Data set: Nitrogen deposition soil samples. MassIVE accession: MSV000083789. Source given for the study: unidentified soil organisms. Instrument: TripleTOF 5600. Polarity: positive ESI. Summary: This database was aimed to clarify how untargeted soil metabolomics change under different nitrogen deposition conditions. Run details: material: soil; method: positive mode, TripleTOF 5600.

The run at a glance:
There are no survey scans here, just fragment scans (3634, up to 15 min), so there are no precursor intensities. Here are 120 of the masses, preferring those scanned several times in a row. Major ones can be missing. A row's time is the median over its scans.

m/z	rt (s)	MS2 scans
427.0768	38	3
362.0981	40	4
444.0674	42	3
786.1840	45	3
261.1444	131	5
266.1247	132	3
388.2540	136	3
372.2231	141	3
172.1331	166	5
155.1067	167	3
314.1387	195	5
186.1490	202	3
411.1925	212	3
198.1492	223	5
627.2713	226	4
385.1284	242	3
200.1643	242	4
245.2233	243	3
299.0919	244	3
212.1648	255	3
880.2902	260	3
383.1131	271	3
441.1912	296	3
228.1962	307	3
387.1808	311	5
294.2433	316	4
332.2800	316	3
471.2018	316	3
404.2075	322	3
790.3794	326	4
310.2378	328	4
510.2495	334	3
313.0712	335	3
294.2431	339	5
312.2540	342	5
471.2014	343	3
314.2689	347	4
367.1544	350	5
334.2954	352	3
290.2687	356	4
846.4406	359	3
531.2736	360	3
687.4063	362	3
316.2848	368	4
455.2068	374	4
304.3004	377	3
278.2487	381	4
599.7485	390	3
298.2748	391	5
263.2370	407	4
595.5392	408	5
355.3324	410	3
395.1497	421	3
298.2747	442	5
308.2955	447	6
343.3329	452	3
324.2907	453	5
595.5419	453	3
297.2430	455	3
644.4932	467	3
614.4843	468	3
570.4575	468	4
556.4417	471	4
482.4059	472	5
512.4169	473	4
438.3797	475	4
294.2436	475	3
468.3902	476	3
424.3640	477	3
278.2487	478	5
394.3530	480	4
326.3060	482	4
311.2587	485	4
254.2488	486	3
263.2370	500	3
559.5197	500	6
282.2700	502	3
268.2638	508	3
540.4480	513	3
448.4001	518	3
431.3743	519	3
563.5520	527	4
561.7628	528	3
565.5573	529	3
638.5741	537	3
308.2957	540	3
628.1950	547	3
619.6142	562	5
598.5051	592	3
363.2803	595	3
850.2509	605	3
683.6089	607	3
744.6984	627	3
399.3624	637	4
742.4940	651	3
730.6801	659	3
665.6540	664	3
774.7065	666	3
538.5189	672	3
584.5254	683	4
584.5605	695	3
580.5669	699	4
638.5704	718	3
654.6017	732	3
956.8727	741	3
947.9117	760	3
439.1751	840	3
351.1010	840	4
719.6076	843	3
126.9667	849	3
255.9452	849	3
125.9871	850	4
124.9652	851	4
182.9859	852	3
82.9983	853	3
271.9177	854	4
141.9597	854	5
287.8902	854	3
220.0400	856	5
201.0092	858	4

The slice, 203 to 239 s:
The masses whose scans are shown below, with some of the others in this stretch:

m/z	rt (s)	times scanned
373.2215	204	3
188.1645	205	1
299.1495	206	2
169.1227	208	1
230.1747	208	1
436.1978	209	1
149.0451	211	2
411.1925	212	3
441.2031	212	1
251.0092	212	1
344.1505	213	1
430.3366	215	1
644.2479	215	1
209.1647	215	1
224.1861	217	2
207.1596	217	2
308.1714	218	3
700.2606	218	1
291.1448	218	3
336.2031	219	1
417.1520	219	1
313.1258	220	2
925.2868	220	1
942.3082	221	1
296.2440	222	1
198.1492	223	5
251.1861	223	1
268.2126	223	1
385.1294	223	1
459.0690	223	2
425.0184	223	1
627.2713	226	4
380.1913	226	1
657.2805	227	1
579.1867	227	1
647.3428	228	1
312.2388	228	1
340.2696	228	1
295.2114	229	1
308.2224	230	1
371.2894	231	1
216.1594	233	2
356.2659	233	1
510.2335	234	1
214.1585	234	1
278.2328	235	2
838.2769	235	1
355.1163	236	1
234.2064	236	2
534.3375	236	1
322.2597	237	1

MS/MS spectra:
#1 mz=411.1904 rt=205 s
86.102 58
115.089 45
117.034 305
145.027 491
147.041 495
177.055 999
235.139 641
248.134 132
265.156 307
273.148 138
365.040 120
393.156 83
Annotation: Likely COc1cc(C=CC(=O)NCCCCNC(=O)C=Cc2ccc(O)cc2)ccc1O (C23H26N2O5, [M+H]+). Class: Cinnamic acids and derivatives.
Peaks:
  m/z 117.034 C8H5O+
  m/z 147.041 C4H7N2O4+
  m/z 177.055 C10H9O3+ feruloyl acylium
  m/z 265.156 C14H21N2O3+
  m/z 273.148 C17H21O3+
Candidates for C23H26N2O5 [M+H]+, with the chance of each:
  COc1cc(C=CC(=O)NCCCCNC(=O)C=Cc2ccc(O)cc2)ccc1O 0.72
  Coumaroyl feruloylputrescine, COc1cc(C=CC(=O)N(CCCCN)C(=O)C=Cc2ccc(O)cc2)ccc1O 0.04
  none of these 0.24

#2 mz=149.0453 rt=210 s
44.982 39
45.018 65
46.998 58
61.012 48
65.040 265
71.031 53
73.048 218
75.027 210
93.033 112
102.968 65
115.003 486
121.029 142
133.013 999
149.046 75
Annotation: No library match. No formula scored well.

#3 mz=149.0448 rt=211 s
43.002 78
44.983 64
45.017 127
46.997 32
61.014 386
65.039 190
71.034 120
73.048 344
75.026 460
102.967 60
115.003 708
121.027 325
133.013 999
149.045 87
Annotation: Ion formula probably C5H9O5+.

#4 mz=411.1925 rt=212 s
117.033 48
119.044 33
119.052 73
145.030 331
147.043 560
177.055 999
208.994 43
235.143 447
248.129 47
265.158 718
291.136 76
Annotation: Likely COc1cc(C=CC(=O)NCCCCNC(=O)C=Cc2ccc(O)cc2)ccc1O (C23H26N2O5, [M+H]+). Class: Cinnamic acids and derivatives.
Peaks:
  m/z 117.033 C8H5O+
  m/z 145.030 C9H5O2+
  m/z 147.043 C9H7O2+ coumaroyl acylium
  m/z 177.055 C10H9O3+ feruloyl acylium
  m/z 235.143 C13H19N2O2+ from *NCCCCNC(=O)C=Cc1ccc(O)cc1
  m/z 248.129 C14H18NO3+ from *CCCCNC(=O)C=Cc1ccc(O)c(OC)c1
  m/z 291.136 C15H19N2O4+ from *C(=O)NCCCCNC(=O)C=Cc1ccc(O)c(OC)c1
Candidates for C23H26N2O5 [M+H]+, with the chance of each:
  COc1cc(C=CC(=O)NCCCCNC(=O)C=Cc2ccc(O)cc2)ccc1O 0.73
  Coumaroyl feruloylputrescine, COc1cc(C=CC(=O)N(CCCCN)C(=O)C=Cc2ccc(O)cc2)ccc1O 0.04
  none of these 0.23

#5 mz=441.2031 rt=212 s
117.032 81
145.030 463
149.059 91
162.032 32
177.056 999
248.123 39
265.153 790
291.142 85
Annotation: Diferuloyl putrescine, C24H28N2O6, [M+H]+, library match (level 2). SMILES COc1cc(C=CC(=O)NCCCCNC(=O)C=Cc2ccc(O)c(OC)c2)ccc1O. Compound class: Benzenoids / Phenols.
Peaks:
  m/z 117.032 C8H5O+
  m/z 145.030 C9H5O2+
  m/z 149.059 C9H9O2+ from *C=Cc1ccc(O)c(OC)c1
  m/z 177.056 C10H9O3+ feruloyl acylium

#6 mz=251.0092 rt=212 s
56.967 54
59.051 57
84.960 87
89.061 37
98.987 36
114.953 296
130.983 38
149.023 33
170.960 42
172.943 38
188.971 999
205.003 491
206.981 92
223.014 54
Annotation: Likely inorganic or metal-containing ion.

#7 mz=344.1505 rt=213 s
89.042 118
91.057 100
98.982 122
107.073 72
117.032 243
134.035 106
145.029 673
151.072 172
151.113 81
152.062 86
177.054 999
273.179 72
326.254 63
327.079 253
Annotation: The ion is C19H22NO5+.
Peaks:
  m/z 117.032 C8H5O+
  m/z 145.029 C9H5O2+
  m/z 151.113 C10H15O+
  m/z 177.054 C10H9O3+

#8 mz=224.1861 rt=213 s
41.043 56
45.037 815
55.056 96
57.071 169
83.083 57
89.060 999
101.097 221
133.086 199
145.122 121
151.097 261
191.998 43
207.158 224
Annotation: Likely Triethylene glycol monobutyl ether, CCCCOCCOCCOCCO (C10H22O4, [M+NH4]+). Class: Organooxygen compounds.
Peaks:
  m/z 55.056 C4H7+
  m/z 57.071 C4H9+ from *CCCC
  m/z 89.060 C4H9O2+ from *CCOCCO
  m/z 101.097 C6H13O+ from *CCOCCCC
  m/z 145.122 C8H17O2+ from *CCOCCOCCCC
  m/z 151.097 C6H15O4+ from *OCCOCCOCCO
  m/z 207.158 C10H23O4+ (loss of NH3)
Candidates for C10H22O4 [M+NH4]+, with the chance of each:
  Triethylene glycol monobutyl ether, CCCCOCCOCCOCCO 0.83
  none of these 0.17

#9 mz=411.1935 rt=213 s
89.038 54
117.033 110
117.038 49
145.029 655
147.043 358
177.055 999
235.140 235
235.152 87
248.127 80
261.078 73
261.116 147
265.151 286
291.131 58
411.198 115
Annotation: Likely COc1cc(C=CC(=O)NCCCCNC(=O)C=Cc2ccc(O)cc2)ccc1O (C23H26N2O5, [M+H]+). Class: Cinnamic acids and derivatives.
Peaks:
  m/z 89.038 C7H5+
  m/z 117.033 C8H5O+
  m/z 145.029 C9H5O2+
  m/z 177.055 C10H9O3+ feruloyl acylium
  m/z 248.127 C14H18NO3+ from *CCCCNC(=O)C=Cc1ccc(O)c(OC)c1
  m/z 261.078 C14H13O5+
Candidates for C23H26N2O5 [M+H]+, with the chance of each:
  COc1cc(C=CC(=O)NCCCCNC(=O)C=Cc2ccc(O)cc2)ccc1O 0.72
  Coumaroyl feruloylputrescine, COc1cc(C=CC(=O)N(CCCCN)C(=O)C=Cc2ccc(O)cc2)ccc1O 0.04
  none of these 0.24

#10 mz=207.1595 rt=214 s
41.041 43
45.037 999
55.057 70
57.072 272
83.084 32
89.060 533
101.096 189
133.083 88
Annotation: Appears at about the same time as scan 8, and the two masses fit one molecule, C10H22O4, as [M+NH4]+ there and [M+H]+ here. C10H22O4, seen as [M+H]+. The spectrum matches Triethylene glycol monobutyl ether, CCCCOCCOCCOCCO (MSI level 2). (Organic oxygen compounds / Organooxygen compounds).
Peaks:
  m/z 89.060 C4H9O2+ from *CCOCCO
  m/z 101.096 C6H13O+ from *CCOCCCC

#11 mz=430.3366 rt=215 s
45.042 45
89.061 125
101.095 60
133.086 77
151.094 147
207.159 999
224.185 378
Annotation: Appears at about the same time as scan 8, and together they fit one molecule, C10H22O4, as [M+NH4]+ there and [2M+NH4]+ here. Likely Triethylene glycol monobutyl ether, CCCCOCCOCCOCCO (C10H22O4, [2M+NH4]+). Class: Organooxygen compounds. This ion alone may not settle the call.
Peaks:
  m/z 89.061 C4H9O2+ from *CCOCCO
  m/z 101.095 C6H13O+ from *CCOCCCC
  m/z 133.086 C6H13O3+ from *CCOCCOCCO
  m/z 207.159 C10H23O4+

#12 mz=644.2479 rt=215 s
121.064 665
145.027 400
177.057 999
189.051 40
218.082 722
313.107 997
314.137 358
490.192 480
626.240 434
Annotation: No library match. Ranked ion formulas (unconfirmed): C29H43NO13P+, score 0.42; C36H38NO10+, score 0.23; C34H39NNaO10+, score 0.22. Neutral losses: H2O to 626.240.

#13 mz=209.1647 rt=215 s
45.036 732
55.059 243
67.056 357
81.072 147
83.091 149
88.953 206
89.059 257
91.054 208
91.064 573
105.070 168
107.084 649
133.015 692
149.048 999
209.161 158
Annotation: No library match. No formula scored well. Small ions: 105.070 C8H9+.

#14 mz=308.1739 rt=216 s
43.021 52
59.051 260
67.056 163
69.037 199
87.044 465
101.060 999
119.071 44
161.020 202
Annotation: Ion C13H26NO7+, likely [M+NH4]+ of C13H22O7; structure open. Class: Carboxylic acids and derivatives. A better scan would help confirm this.
Peaks:
  m/z 87.044 C4H7O2+
  m/z 101.060 C5H9O2+
  m/z 119.071 C5H11O3+
Candidates for C13H22O7 [M+NH4]+, with the chance of each:
  COC(=O)CC(C)OC(=O)CC(C)OC(=O)CC(C)O 0.41
  none of these 0.59

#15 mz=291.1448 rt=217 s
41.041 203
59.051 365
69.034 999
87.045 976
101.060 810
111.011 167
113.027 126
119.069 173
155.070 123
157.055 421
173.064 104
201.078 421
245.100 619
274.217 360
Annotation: Elutes with scan 14, and the two masses fit one molecule, C13H22O7, as [M+NH4]+ there and [M+H]+ here. Tentatively COC(=O)CC(C)OC(=O)CC(C)OC(=O)CC(C)O or a related isomer (C13H22O7, [M+H]+).
Peaks:
  m/z 59.051 C3H7O+
  m/z 69.034 C4H5O+
  m/z 87.045 C4H7O2+
  m/z 101.060 C5H9O2+
  m/z 155.070 C8H11O3+
  m/z 201.078 C9H13O5+ (loss of C4H10O2)
Candidates for C13H22O7 [M+H]+, with the chance of each:
  COC(=O)CC(C)OC(=O)CC(C)OC(=O)CC(C)O 0.34
  none of these 0.66

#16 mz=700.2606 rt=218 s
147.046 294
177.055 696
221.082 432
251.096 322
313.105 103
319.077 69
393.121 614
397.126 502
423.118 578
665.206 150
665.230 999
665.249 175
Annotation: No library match. Ranked ion formulas (unconfirmed): C35H42NO14+, score 0.13.

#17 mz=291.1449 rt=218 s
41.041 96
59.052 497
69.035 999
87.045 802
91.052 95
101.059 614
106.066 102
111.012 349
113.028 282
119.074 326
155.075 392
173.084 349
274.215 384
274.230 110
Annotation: Comes out with scan 14, and together they fit one molecule, C13H22O7, as [M+NH4]+ there and [M+H]+ here. Tentatively COC(=O)CC(C)OC(=O)CC(C)OC(=O)CC(C)O or a related isomer (C13H22O7, [M+H]+).

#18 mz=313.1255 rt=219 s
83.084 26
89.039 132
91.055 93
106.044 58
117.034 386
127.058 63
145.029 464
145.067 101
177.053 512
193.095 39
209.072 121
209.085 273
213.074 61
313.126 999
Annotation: Elutes with scan 15, and the two masses fit one molecule, C13H22O7, as [M+H]+ there and [M+Na]+ here. So this ion is probably C13H22NaO7+.
Peaks:
  m/z 89.039 C7H5+
  m/z 91.055 C7H7+
  m/z 117.034 C8H5O+
  m/z 145.029 C9H5O2+
  m/z 213.074 C8H14NaO5+
  m/z 313.126 precursor
Candidates for C13H22O7 [M+Na]+, with the chance of each:
  COC(=O)CC(C)OC(=O)CC(C)OC(=O)CC(C)O 0.45
  none of these 0.55

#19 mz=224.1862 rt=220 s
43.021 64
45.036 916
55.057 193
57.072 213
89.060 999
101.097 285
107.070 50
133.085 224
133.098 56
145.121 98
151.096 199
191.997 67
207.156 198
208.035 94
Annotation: Likely Triethylene glycol monobutyl ether, CCCCOCCOCCOCCO (C10H22O4, [M+NH4]+).

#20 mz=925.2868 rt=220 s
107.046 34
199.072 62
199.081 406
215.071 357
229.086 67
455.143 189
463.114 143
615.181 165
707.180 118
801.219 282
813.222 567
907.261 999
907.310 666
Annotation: The ion is C56H45O13+. A better scan would help confirm this. Some main peaks are unassigned, so the spectrum may be mixed.

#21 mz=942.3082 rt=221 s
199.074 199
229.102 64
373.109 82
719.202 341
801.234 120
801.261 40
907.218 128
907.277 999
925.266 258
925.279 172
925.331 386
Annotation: Ion formula probably C56H48NO13+. A better scan would help confirm this.
Peaks:
  m/z 199.074 C13H11O2+
  m/z 229.102 C18H13+
  m/z 373.109 C23H17O5+
  m/z 801.234 C49H37O11+
  m/z 907.277 C56H43O12+ (loss of H2O + NH3)

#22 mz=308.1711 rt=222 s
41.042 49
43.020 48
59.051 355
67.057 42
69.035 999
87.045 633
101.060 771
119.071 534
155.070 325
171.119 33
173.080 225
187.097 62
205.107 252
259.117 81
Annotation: Comes out with scan 15, and the two masses fit one molecule, C13H22O7, as [M+H]+ there and [M+NH4]+ here. So this ion is probably C13H26NO7+.
Peaks:
  m/z 69.035 C4H5O+
  m/z 87.045 C4H7O2+
  m/z 101.060 C5H9O2+
  m/z 119.071 C5H11O3+
  m/z 155.070 C8H11O3+
  m/z 173.080 C8H13O4+
  m/z 187.097 C9H15O4+
  m/z 205.107 C9H17O5+
  m/z 259.117 C12H19O6+
Candidates for C13H22O7 [M+NH4]+, with the chance of each:
  COC(=O)CC(C)OC(=O)CC(C)OC(=O)CC(C)O 0.46
  none of these 0.54

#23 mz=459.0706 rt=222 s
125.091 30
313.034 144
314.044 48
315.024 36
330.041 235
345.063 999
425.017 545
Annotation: Ion formula probably C17H19N2O11S+. This ion alone may not settle the call.

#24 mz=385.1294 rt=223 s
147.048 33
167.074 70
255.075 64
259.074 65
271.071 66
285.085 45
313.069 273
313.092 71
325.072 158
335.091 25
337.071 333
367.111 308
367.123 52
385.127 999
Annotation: Ion C21H21O7+, likely [M+H]+ of C21H20O7; structure open.
Peaks:
  m/z 259.074 C18H11O2+
  m/z 313.069 C17H13O6+ (loss of C4H8O)
  m/z 325.072 C18H13O6+ (loss of C3H8O)
  m/z 335.091 C20H15O5+
  m/z 337.071 C19H13O6+
  m/z 385.127 precursor
Candidates for C21H20O7 [M+H]+, with the chance of each:
  dihydrofuro-7-O-methylluteone, COc1cc2occ(-c3ccc(O)cc3O)c(=O)c2c2c1CC(C(C)(C)O)O2 0.34
  COc1cc(-c2coc3cc(O)cc(O)c3c2=O)cc2c1OC(C(C)(C)O)C2 0.05
  none of these 0.61

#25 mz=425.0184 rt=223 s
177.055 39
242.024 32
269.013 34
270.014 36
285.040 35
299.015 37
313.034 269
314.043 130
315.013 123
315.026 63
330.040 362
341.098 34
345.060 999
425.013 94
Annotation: [M+H]+ of C17H12O11S; best candidate, uncertain: COc1cc2c(=O)oc3c(OC)c(OS(=O)(=O)O)cc4c(=O)oc(c1OC)c2c34. Class: Tannins.
Peaks:
  m/z 313.034 C16H9O7+
  m/z 345.060 C17H13O8+ (loss of SO3)
Candidates for C17H12O11S [M+H]+, with the chance of each:
  COc1cc2c(=O)oc3c(OC)c(OS(=O)(=O)O)cc4c(=O)oc(c1OC)c2c34 0.52
  none of these 0.48

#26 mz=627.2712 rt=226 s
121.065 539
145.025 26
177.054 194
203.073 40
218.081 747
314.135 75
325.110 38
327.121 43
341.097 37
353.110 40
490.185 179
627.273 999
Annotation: The ion is C36H39N2O8+. A better scan would help confirm this.
Peaks:
  m/z 121.065 C8H9O+
  m/z 177.054 C10H9O3+
  m/z 218.081 C12H12NO3+
  m/z 490.185 C28H28NO7+
  m/z 627.273 precursor

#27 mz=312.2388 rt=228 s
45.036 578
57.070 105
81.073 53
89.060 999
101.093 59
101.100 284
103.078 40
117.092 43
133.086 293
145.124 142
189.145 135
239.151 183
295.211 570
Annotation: Ion C14H34NO6+, likely [M+NH4]+ of C14H30O6; structure open. Class: Organooxygen compounds.
Peaks:
  m/z 57.070 C4H9+
  m/z 89.060 C4H9O2+
  m/z 117.092 C6H13O2+
  m/z 133.086 C6H13O3+
  m/z 145.124 C8H17O2+
  m/z 239.151 C10H23O6+ (loss of C4H11N)
  m/z 295.211 C14H31O6+ (loss of NH3)
Candidates for C14H30O6 [M+NH4]+, with the chance of each:
  2-[2-[2-[2-(2-butoxyethoxy)ethoxy]ethoxy]ethoxy]ethanol, CCCCOCCOCCOCCOCCOCCO 0.46
  none of these 0.54

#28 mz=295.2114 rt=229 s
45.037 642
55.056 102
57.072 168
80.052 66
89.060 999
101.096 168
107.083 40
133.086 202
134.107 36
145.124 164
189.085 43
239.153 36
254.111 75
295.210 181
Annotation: Appears at about the same time as scan 27, and together they fit one molecule, C14H30O6, as [M+NH4]+ there and [M+H]+ here. [M+H]+ of C14H30O6; best candidate, uncertain: 2-[2-[2-[2-(2-butoxyethoxy)ethoxy]ethoxy]ethoxy]ethanol, CCCCOCCOCCOCCOCCOCCO. Class: Organooxygen compounds.
Peaks:
  m/z 89.060 C4H9O2+
  m/z 101.096 C6H13O+
  m/z 133.086 C6H13O3+
  m/z 145.124 C8H17O2+
  m/z 295.210 precursor
Candidates for C14H30O6 [M+H]+, with the chance of each:
  2-[2-[2-[2-(2-butoxyethoxy)ethoxy]ethoxy]ethoxy]ethanol, CCCCOCCOCCOCCOCCOCCO 0.65
  none of these 0.35

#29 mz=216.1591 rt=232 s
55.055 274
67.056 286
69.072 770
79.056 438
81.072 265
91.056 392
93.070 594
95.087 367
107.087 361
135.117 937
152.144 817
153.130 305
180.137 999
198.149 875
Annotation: Ion C11H22NO3+, likely [M+H]+ of C11H21NO3; structure open.
Peaks:
  m/z 55.055 C4H7+
  m/z 67.056 C5H7+
  m/z 91.056 C7H7+
  m/z 93.070 C7H9+
  m/z 95.087 C7H11+
  m/z 107.087 C8H11+
  m/z 135.117 C10H15+
  m/z 152.144 C10H18N+ (loss of CH2O2 + H2O)
  m/z 180.137 C11H18NO+ (loss of 2 H2O)
  m/z 198.149 C11H20NO2+ (loss of H2O)
Candidates for C11H21NO3 [M+H]+, with the chance of each:
  11-amino-11-oxoundecanoic acid, NC(=O)CCCCCCCCCC(=O)O (in silico) 0.19
  11-amino-2-oxoundecanoic acid, NCCCCCCCCCC(=O)C(=O)O 0.03
  none of these 0.78

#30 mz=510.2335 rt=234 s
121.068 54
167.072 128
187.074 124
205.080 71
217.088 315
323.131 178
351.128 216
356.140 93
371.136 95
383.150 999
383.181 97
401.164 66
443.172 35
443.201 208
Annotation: Ion formula probably C25H36NO10+.
Peaks:
  m/z 167.072 C9H11O3+
  m/z 217.088 C13H13O3+
  m/z 351.128 C14H23O10+
  m/z 371.136 C17H23O9+
  m/z 383.150 C22H23O6+
  m/z 401.164 C22H25O7+
Candidates for C25H32O10 [M+NH4]+, with the chance of each:
  COc1cc(C(OC)C2COC(c3cc(OC)c(O)c(OC)c3)C2COC(C)=O)cc(OC)c1O 0.34
  none of these 0.66

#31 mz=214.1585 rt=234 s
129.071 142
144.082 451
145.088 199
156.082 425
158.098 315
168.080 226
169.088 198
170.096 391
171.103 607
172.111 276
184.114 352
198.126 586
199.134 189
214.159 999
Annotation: The ion is C15H20N+.
Peaks:
  m/z 129.071 C10H9+ (loss of C5H11N)
  m/z 144.082 C10H10N+ (loss of C5H10)
  m/z 156.082 C11H10N+ (loss of C4H10)
  m/z 170.096 C12H12N+ (loss of C3H8)
  m/z 172.111 C12H14N+ (loss of C3H6)
  m/z 184.114 C13H14N+ (loss of C2H6)
  m/z 198.126 C14H16N+ (loss of CH4)
  m/z 214.159 precursor

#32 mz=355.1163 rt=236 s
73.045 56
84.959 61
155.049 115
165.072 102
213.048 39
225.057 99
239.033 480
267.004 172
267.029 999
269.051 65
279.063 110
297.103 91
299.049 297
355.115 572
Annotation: Ion C20H19O6+, likely [M+H]+ of C20H18O6; structure open.
Peaks:
  m/z 155.049 C11H7O+
  m/z 225.057 C14H9O3+
  m/z 279.063 C17H11O4+ (loss of C3H8O2)
  m/z 355.115 precursor

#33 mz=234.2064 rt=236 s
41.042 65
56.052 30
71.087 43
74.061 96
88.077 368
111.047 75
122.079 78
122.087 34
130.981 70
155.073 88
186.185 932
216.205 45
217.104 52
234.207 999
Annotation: Ion C12H28NO3+, likely [M+H]+ of C12H27NO3; structure open.
Peaks:
  m/z 71.087 C5H11+
  m/z 74.061 C3H8NO+
  m/z 88.077 C4H10NO+
  m/z 186.185 C11H24NO+ (loss of CH4O2)
  m/z 234.207 precursor
Candidates for C12H27NO3 [M+H]+, with the chance of each:
  N,N-bis(2-hydroxyethyl)octan-1-amine oxide, CCCCCCCC[N+]([O-])(CCO)CCO 0.48
  none of these 0.52

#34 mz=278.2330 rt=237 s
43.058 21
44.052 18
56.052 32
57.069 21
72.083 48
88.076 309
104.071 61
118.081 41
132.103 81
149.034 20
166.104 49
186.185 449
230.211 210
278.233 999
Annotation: Ion C14H32NO4+, likely [M+H]+ of C14H31NO4; structure open. Class: Organonitrogen compounds.
Peaks:
  m/z 57.069 C4H9+
  m/z 88.076 C4H10NO+
  m/z 104.071 C4H10NO2+
  m/z 132.103 C6H14NO2+
  m/z 186.185 C11H24NO+ (loss of C3H8O3)
  m/z 230.211 C13H28NO2+ (loss of CH4O2)
  m/z 278.233 precursor
Candidates for C14H31NO4 [M+H]+, with the chance of each:
  CCCCCCCC[N+]([O-])(CCO)CCOCCO (in silico) 0.18
  3-[2,3-dihydroxypropyl(octyl)amino]propane-1,2-diol, CCCCCCCCN(CC(O)CO)CC(O)CO 0.04
  none of these 0.78

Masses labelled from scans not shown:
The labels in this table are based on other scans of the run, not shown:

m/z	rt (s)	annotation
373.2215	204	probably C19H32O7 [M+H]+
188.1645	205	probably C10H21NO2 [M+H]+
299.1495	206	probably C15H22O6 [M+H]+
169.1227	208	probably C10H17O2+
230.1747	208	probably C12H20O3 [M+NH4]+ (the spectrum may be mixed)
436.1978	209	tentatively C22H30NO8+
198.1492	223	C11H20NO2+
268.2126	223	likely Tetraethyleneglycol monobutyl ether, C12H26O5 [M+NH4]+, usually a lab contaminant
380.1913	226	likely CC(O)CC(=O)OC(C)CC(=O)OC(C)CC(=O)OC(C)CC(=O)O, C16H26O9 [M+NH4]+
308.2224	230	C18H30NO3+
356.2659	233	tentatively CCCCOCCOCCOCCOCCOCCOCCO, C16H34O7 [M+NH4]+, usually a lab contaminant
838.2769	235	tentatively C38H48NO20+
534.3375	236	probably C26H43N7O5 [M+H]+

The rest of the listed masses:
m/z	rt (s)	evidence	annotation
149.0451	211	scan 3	tentatively C5H9O5+
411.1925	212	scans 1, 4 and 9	likely COc1cc(C=CC(=O)NCCCCNC(=O)C=Cc2ccc(O)cc2)ccc1O, C23H26N2O5 [M+H]+
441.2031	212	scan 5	putatively Diferuloyl putrescine, C24H28N2O6 [M+H]+
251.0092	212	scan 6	probably an inorganic or metal-containing ion
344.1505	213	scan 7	C19H22NO5+
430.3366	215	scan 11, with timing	probably [2M+NH4]+ of the molecule that gives 207.1596 (putatively Triethylene glycol monobutyl ether), usually a lab contaminant
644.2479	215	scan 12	unknown
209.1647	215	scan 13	unknown
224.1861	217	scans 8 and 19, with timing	probably [M+NH4]+ of the molecule that gives 207.1596 (putatively Triethylene glycol monobutyl ether), usually a lab contaminant
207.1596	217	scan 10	putatively Triethylene glycol monobutyl ether, C10H22O4 [M+H]+, usually a lab contaminant
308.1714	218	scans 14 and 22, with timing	probably [M+NH4]+ of the molecule that gives 291.1448 (tentatively COC(=O)CC(C)OC(=O)CC(C)OC(=O)CC(C)O or an isomer)
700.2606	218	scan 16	unknown
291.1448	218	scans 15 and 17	tentatively COC(=O)CC(C)OC(=O)CC(C)OC(=O)CC(C)O or an isomer, C13H22O7 [M+H]+
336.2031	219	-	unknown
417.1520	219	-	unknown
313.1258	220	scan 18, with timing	probably [M+Na]+ of the molecule that gives 291.1448 (tentatively COC(=O)CC(C)OC(=O)CC(C)OC(=O)CC(C)O or an isomer)
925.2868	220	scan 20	probably C56H45O13+ (the spectrum may be mixed)
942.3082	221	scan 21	tentatively C56H48NO13+
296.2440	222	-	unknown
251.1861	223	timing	probably [M+H]+ of the molecule that gives 268.2126 (likely Tetraethyleneglycol monobutyl ether), usually a lab contaminant
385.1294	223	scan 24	probably C21H20O7 [M+H]+
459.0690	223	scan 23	tentatively C17H19N2O11S+
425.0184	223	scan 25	tentatively COc1cc2c(=O)oc3c(OC)c(OS(=O)(=O)O)cc4c(=O)oc(c1OC)c2c34, C17H12O11S [M+H]+
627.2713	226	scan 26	probably C36H39N2O8+
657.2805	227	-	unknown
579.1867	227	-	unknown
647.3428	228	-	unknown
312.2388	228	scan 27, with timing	probably [M+NH4]+ of the molecule that gives 295.2114 (C14H30O6), usually a lab contaminant
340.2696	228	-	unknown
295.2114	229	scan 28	tentatively 2-[2-[2-[2-(2-butoxyethoxy)ethoxy]ethoxy]ethoxy]ethanol, C14H30O6 [M+H]+, usually a lab contaminant
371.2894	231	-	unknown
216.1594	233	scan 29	probably C11H21NO3 [M+H]+
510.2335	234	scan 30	tentatively C25H36NO10+
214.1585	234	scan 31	C15H20N+
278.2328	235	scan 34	probably C14H31NO4 [M+H]+
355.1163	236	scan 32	probably C20H18O6 [M+H]+
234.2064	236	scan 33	probably C12H27NO3 [M+H]+
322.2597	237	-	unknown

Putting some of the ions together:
- At 217 s, 3 masses probably come from one molecule, putatively Triethylene glycol monobutyl ether (C10H22O4), usually a lab contaminant: 207.1596 [M+H]+, 224.1861 [M+NH4]+ and 430.3366 [2M+NH4]+.
- At 218 s, 3 masses probably come from one molecule, tentatively COC(=O)CC(C)OC(=O)CC(C)OC(=O)CC(C)O or an isomer (C13H22O7): 291.1448 [M+H]+, 313.1258 [M+Na]+ and 308.1714 [M+NH4]+.
- At 223 s, 2 masses probably come from one molecule, likely Tetraethyleneglycol monobutyl ether (C12H26O5), usually a lab contaminant: 268.2126 [M+NH4]+ and 251.1861 [M+H]+.
- At 229 s, 2 masses probably come from one molecule, tentatively 2-[2-[2-[2-(2-butoxyethoxy)ethoxy]ethoxy]ethoxy]ethanol (C14H30O6), usually a lab contaminant: 295.2114 [M+H]+ and 312.2388 [M+NH4]+.